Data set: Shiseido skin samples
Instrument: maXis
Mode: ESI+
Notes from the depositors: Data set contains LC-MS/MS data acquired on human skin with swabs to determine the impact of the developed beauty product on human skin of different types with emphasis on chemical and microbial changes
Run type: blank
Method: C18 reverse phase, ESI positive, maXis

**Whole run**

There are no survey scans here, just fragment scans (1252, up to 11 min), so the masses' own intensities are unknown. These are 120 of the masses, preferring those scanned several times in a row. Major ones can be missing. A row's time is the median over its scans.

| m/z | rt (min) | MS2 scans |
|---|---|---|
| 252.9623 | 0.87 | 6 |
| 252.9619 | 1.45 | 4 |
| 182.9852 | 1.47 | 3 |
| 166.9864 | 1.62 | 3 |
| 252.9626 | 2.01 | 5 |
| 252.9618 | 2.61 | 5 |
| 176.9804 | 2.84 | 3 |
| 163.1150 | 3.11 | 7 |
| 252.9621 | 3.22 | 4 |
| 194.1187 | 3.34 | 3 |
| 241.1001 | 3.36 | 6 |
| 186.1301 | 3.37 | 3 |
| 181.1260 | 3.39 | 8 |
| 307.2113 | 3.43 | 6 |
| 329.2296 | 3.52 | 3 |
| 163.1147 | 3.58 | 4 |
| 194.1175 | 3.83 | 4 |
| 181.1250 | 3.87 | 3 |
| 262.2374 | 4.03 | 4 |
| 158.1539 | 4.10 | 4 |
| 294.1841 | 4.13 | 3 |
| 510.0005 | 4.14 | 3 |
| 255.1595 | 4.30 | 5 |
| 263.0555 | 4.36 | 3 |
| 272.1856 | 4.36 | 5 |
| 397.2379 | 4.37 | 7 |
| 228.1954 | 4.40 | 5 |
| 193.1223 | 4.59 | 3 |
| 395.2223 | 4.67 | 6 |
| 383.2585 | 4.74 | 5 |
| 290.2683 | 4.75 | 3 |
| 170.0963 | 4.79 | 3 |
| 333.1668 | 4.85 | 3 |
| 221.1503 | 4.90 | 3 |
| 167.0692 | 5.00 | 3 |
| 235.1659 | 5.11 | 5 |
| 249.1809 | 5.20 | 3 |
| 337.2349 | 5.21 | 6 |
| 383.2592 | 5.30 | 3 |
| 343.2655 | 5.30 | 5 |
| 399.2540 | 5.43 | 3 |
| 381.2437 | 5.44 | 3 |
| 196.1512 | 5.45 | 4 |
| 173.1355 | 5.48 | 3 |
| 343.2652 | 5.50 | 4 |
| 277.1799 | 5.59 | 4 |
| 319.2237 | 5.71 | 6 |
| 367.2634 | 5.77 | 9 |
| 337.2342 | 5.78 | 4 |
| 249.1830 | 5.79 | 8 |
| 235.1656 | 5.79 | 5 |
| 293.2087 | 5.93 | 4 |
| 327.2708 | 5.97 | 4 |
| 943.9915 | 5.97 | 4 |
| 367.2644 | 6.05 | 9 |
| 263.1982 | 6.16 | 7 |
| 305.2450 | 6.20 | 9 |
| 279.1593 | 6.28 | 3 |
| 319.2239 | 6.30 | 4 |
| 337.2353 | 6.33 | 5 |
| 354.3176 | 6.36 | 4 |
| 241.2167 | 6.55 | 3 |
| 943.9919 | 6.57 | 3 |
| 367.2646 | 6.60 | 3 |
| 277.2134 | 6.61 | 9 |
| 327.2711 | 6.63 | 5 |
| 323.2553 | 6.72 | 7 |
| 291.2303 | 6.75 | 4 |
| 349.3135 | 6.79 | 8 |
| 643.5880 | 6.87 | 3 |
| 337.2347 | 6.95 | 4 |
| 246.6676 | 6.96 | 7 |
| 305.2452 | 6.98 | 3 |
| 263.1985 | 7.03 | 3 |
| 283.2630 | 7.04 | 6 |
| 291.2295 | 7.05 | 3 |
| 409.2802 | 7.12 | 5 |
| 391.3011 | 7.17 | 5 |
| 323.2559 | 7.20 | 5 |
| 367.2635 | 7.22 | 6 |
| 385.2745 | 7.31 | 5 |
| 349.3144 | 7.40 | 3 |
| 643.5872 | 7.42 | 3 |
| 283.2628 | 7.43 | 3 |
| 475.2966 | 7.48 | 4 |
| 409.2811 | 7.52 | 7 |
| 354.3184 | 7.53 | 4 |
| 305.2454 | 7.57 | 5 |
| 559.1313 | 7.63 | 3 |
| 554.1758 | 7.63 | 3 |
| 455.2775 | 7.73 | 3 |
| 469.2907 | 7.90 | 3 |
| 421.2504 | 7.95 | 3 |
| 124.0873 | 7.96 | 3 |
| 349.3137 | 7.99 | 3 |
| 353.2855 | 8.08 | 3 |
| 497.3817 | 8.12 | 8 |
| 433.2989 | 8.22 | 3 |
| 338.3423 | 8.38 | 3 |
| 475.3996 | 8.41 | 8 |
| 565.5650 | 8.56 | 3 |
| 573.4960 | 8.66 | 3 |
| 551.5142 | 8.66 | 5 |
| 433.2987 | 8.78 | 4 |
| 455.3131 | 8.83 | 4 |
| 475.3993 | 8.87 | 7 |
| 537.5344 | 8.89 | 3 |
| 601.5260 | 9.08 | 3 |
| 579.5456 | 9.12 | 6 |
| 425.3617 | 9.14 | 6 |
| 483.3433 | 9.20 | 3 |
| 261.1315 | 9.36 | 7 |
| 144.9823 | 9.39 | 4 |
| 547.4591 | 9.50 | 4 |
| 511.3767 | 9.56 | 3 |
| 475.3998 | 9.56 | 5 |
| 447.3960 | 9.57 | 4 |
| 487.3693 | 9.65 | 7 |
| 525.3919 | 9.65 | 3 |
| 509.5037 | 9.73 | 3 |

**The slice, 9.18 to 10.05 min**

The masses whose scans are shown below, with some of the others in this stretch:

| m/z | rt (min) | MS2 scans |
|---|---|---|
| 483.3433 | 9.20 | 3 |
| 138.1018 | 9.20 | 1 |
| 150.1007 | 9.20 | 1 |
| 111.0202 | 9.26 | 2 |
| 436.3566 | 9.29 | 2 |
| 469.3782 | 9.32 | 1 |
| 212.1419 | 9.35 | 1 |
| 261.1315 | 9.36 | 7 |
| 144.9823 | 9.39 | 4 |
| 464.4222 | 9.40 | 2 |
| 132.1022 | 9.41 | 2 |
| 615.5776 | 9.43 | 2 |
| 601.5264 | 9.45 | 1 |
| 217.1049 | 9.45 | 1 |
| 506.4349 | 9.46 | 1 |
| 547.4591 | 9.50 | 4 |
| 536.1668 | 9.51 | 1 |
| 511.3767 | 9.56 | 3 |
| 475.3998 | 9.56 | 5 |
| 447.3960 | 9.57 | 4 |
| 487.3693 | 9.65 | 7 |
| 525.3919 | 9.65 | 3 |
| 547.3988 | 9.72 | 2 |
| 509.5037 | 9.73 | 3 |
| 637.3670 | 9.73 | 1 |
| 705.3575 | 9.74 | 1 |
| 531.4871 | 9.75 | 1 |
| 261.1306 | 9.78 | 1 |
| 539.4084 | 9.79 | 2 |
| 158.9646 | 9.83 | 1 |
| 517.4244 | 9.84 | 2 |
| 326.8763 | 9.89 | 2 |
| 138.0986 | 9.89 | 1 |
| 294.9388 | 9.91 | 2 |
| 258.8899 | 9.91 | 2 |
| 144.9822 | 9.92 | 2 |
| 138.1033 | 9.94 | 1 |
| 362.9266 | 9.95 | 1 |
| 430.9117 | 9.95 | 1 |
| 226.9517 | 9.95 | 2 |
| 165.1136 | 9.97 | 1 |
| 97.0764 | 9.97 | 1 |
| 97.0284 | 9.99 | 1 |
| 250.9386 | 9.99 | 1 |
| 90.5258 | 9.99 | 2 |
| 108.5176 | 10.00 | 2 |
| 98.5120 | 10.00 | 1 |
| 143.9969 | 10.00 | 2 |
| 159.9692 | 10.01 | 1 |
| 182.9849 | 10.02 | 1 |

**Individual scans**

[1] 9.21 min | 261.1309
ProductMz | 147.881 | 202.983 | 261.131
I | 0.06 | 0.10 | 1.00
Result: Ion formula C10H22NaO6+; adduct and structure open. This ion alone may not settle the call.

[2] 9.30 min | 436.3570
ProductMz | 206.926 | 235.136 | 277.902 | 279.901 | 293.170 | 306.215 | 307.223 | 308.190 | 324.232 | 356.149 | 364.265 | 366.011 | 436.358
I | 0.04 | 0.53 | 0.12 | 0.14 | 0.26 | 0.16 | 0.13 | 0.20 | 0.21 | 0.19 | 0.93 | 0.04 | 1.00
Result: Candidate ion formulas, none certain: C30H46NO+ 0.11.

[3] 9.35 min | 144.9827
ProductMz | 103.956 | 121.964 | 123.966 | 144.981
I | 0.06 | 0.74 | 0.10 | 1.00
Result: Reads as inorganic or metal-containing ion.

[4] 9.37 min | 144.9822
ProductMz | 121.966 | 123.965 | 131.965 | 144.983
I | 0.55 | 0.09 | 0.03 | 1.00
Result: Reads as inorganic or metal-containing ion.

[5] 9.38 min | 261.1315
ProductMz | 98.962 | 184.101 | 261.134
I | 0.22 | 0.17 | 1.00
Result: Ion formula C10H22NaO6+; adduct and structure open. This ion alone may not settle the call.

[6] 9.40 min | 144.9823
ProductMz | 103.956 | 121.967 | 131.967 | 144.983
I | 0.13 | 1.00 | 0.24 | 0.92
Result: Reads as inorganic or metal-containing ion.

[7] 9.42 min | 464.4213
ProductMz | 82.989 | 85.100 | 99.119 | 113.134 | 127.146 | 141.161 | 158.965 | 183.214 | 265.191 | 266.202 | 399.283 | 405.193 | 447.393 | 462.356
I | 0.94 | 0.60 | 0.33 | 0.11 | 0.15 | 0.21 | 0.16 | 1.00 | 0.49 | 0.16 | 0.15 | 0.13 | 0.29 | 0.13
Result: Mass differences fit NH3 to 447.393. Low-mass fragments fit 113.134 C8H17+, 99.119 C7H15+, 85.100 C6H13+.

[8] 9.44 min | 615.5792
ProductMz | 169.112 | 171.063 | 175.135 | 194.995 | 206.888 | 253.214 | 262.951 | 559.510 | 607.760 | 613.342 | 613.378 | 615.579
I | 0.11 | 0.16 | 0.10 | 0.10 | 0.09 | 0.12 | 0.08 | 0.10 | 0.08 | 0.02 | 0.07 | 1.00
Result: Tentative composition C38H76N2NaO2+. This ion alone may not settle the call.

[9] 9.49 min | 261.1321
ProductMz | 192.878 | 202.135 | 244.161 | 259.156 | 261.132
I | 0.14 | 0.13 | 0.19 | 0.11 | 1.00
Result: Tentative composition C10H22NaO6+. This ion alone may not settle the call.

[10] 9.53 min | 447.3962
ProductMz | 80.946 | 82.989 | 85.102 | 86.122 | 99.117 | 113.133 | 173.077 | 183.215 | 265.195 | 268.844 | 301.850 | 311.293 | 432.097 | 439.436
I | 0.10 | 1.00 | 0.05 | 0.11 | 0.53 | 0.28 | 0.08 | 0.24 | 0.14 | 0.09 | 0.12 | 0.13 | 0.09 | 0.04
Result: Tentative composition C26H56O3P+.
Chance of each structure for C26H55O3P [M+H]+: 0.46 ditridecyl hydrogen phosphite, CCCCCCCCCCCCCOP(O)OCCCCCCCCCCCCC | 0.54 not listed
Peak formulas, by exact mass: 82.989 H4O3P+ | 85.102 C6H13+ | 99.117 C7H15+ | 113.133 C8H17+ | 265.195 C13H30O3P+

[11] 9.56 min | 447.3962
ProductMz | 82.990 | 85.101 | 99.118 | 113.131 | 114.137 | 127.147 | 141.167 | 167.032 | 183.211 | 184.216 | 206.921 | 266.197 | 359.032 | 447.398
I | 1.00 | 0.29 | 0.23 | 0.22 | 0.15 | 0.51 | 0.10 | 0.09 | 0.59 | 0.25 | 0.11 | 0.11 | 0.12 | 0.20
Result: Low-mass fragments fit 127.147 C9H19+, 113.131 C8H17+, 99.118 C7H15+, 85.101 C6H13+.

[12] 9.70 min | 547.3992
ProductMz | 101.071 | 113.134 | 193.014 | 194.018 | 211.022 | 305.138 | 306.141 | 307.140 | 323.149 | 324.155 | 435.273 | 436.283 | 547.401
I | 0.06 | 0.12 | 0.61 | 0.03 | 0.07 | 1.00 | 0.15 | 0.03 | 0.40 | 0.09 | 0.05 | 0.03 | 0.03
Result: [M+H]+ of C33H54O6. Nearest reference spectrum Tris(2-ethylhexyl)trimellitate, C(CCC)C(CC)COC(=O)c1ccc(C(=O)OCC(CC)CCCC)cc1C(=O)OCC(CC)CCCC; the fit is partial, so an isomer is as likely. Belongs to Benzene and substituted derivatives.
Peak formulas, by exact mass: 113.134 C8H17+ | 193.014 C9H5O5+ | 305.138 C17H21O5+ | 323.149 C17H23O6+ | 435.273 C25H39O6+ | 547.401 C33H55O6+ precursor

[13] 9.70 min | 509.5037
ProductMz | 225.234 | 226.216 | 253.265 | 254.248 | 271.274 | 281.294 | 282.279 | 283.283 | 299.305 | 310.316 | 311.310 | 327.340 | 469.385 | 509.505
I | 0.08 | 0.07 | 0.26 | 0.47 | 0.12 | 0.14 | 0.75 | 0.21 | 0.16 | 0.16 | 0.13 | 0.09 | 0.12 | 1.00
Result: C32H65N2O2+; most likely C32H64N2O2 as [M+H]+. No structure assigned. Likely class: Fatty Acyls.
Chance of each structure for C32H64N2O2 [M+H]+: 0.50 N-[2-(tetradecanoylamino)ethyl]hexadecanamide, CCCCCCCCCCCCCCCC(=O)NCCNC(=O)CCCCCCCCCCCCC | 0.50 not listed
Peak formulas, by exact mass: 225.234 C14H29N2+ | 226.216 C14H28NO+ | 253.265 C16H33N2+ | 254.248 C16H32NO+ | 271.274 C16H35N2O+ | 281.294 C18H37N2+ | 282.279 C18H36NO+ | 299.305 C18H39N2O+ | 327.340 C20H43N2O+ | 509.505 C32H65N2O2+ precursor

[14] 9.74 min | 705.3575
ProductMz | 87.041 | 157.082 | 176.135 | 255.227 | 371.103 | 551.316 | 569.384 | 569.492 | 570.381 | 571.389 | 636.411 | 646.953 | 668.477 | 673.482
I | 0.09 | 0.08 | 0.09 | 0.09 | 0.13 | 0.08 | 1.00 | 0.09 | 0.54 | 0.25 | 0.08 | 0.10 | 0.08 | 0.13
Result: Not annotated.

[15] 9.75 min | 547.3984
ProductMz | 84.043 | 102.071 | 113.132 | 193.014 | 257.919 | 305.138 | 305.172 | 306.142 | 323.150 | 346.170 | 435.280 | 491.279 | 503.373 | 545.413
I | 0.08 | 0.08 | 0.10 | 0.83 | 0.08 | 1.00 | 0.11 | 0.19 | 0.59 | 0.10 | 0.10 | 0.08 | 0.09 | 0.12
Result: C33H55O6+; most likely C33H54O6 as [M+H]+. No structure assigned. Likely class: Benzene and substituted derivatives. This scan alone may not settle the call.
Chance of each structure for C33H54O6 [M+H]+: 0.31 trioctyl benzene-1,2,4-tricarboxylate, CCCCCCCCOC(=O)c1ccc(C(=O)OCCCCCCCC)c(C(=O)OCCCCCCCC)c1 | 0.27 Tris(2-ethylhexyl)trimellitate, CCCCC(CC)COC(=O)c1ccc(C(=O)OCC(CC)CCCC)c(C(=O)OCC(CC)CCCC)c1 | 0.42 not listed
Peak formulas, by exact mass: 113.132 C8H17+ | 193.014 C9H5O5+ | 305.138 C17H21O5+ | 305.172 C18H25O4+ | 323.150 C17H23O6+ | 503.373 C31H51O5+

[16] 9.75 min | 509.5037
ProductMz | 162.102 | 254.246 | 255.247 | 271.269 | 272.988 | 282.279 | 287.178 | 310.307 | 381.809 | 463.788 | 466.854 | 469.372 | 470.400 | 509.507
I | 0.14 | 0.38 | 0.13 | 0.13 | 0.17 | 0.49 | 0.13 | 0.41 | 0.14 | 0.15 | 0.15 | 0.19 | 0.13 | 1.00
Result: Ion formula C32H65N2O2+; adduct and structure open. This scan alone may not settle the call.

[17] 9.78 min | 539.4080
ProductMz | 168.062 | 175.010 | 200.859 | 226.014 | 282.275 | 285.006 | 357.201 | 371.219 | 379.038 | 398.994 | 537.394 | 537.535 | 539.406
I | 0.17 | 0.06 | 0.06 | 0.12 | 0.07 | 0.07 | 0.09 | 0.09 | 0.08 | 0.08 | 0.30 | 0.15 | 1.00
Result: Tentative composition C33H56NaO4+. This ion alone may not settle the call.

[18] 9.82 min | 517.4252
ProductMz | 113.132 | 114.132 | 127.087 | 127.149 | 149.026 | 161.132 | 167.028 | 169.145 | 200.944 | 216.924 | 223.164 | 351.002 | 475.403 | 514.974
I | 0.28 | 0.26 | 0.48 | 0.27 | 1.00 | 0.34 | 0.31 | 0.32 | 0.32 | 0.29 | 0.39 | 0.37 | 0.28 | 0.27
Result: Tentative composition C33H57O4+. This scan alone may not settle the call. Some main peaks are unassigned, so the spectrum may be mixed.

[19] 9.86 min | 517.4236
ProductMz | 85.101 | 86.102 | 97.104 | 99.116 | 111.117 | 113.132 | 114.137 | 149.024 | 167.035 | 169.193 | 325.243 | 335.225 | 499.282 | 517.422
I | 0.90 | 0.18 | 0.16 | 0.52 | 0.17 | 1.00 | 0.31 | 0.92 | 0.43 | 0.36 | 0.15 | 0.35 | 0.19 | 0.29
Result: Ion formula C33H57O4+; adduct and structure open. Likely class: Benzene and substituted derivatives.
Peak formulas, by exact mass: 85.101 C6H13+ | 99.116 C7H15+ | 111.117 C8H15+ | 113.132 C8H17+ | 149.024 C8H5O3+ | 167.035 C8H7O4+ | 169.193 C12H25+ | 335.225 C20H31O4+ | 517.422 C33H57O4+ precursor

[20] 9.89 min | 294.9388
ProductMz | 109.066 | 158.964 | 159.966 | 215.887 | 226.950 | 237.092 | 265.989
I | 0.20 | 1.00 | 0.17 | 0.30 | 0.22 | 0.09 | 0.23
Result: Reads as salt cluster ion. This scan alone may not settle the call.

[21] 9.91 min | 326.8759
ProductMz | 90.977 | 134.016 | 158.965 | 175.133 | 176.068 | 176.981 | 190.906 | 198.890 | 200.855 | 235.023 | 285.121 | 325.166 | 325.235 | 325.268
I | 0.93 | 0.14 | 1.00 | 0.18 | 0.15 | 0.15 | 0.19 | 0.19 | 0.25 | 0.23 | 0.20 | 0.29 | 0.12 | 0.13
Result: Reads as inorganic or metal-containing ion. This scan alone may not settle the call.

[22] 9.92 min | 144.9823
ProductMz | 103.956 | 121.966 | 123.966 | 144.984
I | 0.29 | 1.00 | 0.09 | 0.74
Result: Reads as inorganic or metal-containing ion.

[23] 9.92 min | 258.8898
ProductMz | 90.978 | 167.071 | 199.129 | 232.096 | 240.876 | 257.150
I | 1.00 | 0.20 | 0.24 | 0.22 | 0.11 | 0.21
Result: Reads as salt cluster ion (CH5O4Cl2Na3K+). This scan alone may not settle the call.

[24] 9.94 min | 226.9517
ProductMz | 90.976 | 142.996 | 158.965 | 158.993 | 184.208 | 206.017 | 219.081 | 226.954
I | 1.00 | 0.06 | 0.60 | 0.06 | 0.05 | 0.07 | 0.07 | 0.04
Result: Reads as salt cluster ion. This scan alone may not settle the call.

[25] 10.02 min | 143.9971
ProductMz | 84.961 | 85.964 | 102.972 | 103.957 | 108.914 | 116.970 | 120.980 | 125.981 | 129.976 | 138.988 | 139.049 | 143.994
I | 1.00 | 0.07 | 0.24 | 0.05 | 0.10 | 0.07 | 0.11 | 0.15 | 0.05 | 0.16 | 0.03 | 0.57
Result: Reads as calcium adduct ion (CaC4H5N2Na+).

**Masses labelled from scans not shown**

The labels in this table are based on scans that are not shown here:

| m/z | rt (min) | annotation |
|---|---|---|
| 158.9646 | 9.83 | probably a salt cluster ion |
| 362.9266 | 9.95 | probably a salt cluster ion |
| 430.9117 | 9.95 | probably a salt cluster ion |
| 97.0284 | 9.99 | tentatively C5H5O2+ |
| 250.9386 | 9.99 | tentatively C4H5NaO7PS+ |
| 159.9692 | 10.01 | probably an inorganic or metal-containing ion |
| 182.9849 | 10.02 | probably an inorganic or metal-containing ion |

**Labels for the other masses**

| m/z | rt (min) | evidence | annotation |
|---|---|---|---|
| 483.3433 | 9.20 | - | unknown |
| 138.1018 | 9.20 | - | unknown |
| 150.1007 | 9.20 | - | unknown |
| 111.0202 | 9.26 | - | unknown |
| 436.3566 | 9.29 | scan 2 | unknown |
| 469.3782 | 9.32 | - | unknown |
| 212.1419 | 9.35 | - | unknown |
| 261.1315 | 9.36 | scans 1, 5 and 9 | probably C10H22NaO6+ |
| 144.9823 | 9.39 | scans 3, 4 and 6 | probably an inorganic or metal-containing ion |
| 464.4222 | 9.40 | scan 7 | unknown |
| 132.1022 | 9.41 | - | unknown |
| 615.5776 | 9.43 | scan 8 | tentatively C38H76N2NaO2+ |
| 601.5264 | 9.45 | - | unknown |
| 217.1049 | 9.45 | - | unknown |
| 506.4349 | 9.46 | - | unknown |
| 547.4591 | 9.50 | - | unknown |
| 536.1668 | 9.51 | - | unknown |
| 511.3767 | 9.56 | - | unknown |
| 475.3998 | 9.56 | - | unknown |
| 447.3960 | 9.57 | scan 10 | tentatively C26H56O3P+ |
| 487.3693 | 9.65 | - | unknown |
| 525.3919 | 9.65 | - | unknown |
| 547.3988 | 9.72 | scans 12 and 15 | tentatively Tris(2-ethylhexyl)trimellitate or an isomer, C33H54O6 [M+H]+, usually a lab contaminant |
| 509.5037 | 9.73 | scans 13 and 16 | probably C32H64N2O2 [M+H]+ |
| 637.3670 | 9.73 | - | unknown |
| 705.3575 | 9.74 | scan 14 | unknown |
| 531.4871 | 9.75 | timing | probably [M+Na]+ of the molecule that gives 509.5037 (C32H64N2O2) |
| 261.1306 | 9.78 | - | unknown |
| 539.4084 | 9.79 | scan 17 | tentatively C33H56NaO4+ |
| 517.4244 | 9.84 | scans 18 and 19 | tentatively C33H57O4+ (the spectrum may be mixed) |
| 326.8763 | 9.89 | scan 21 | probably an inorganic or metal-containing ion |
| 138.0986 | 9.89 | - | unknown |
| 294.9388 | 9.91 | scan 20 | probably a salt cluster ion |
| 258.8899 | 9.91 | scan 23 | probably a salt cluster ion |
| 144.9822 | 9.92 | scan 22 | probably an inorganic or metal-containing ion |
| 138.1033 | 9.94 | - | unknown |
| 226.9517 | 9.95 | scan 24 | probably a salt cluster ion |
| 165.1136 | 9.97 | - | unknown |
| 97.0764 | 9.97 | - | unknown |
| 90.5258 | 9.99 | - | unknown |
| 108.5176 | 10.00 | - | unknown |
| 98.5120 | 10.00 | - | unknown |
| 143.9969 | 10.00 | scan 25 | probably a calcium adduct ion |

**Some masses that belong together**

- At 9.73 min, 2 masses probably come from one molecule, C32H64N2O2: 509.5037 [M+H]+ and 531.4871 [M+Na]+.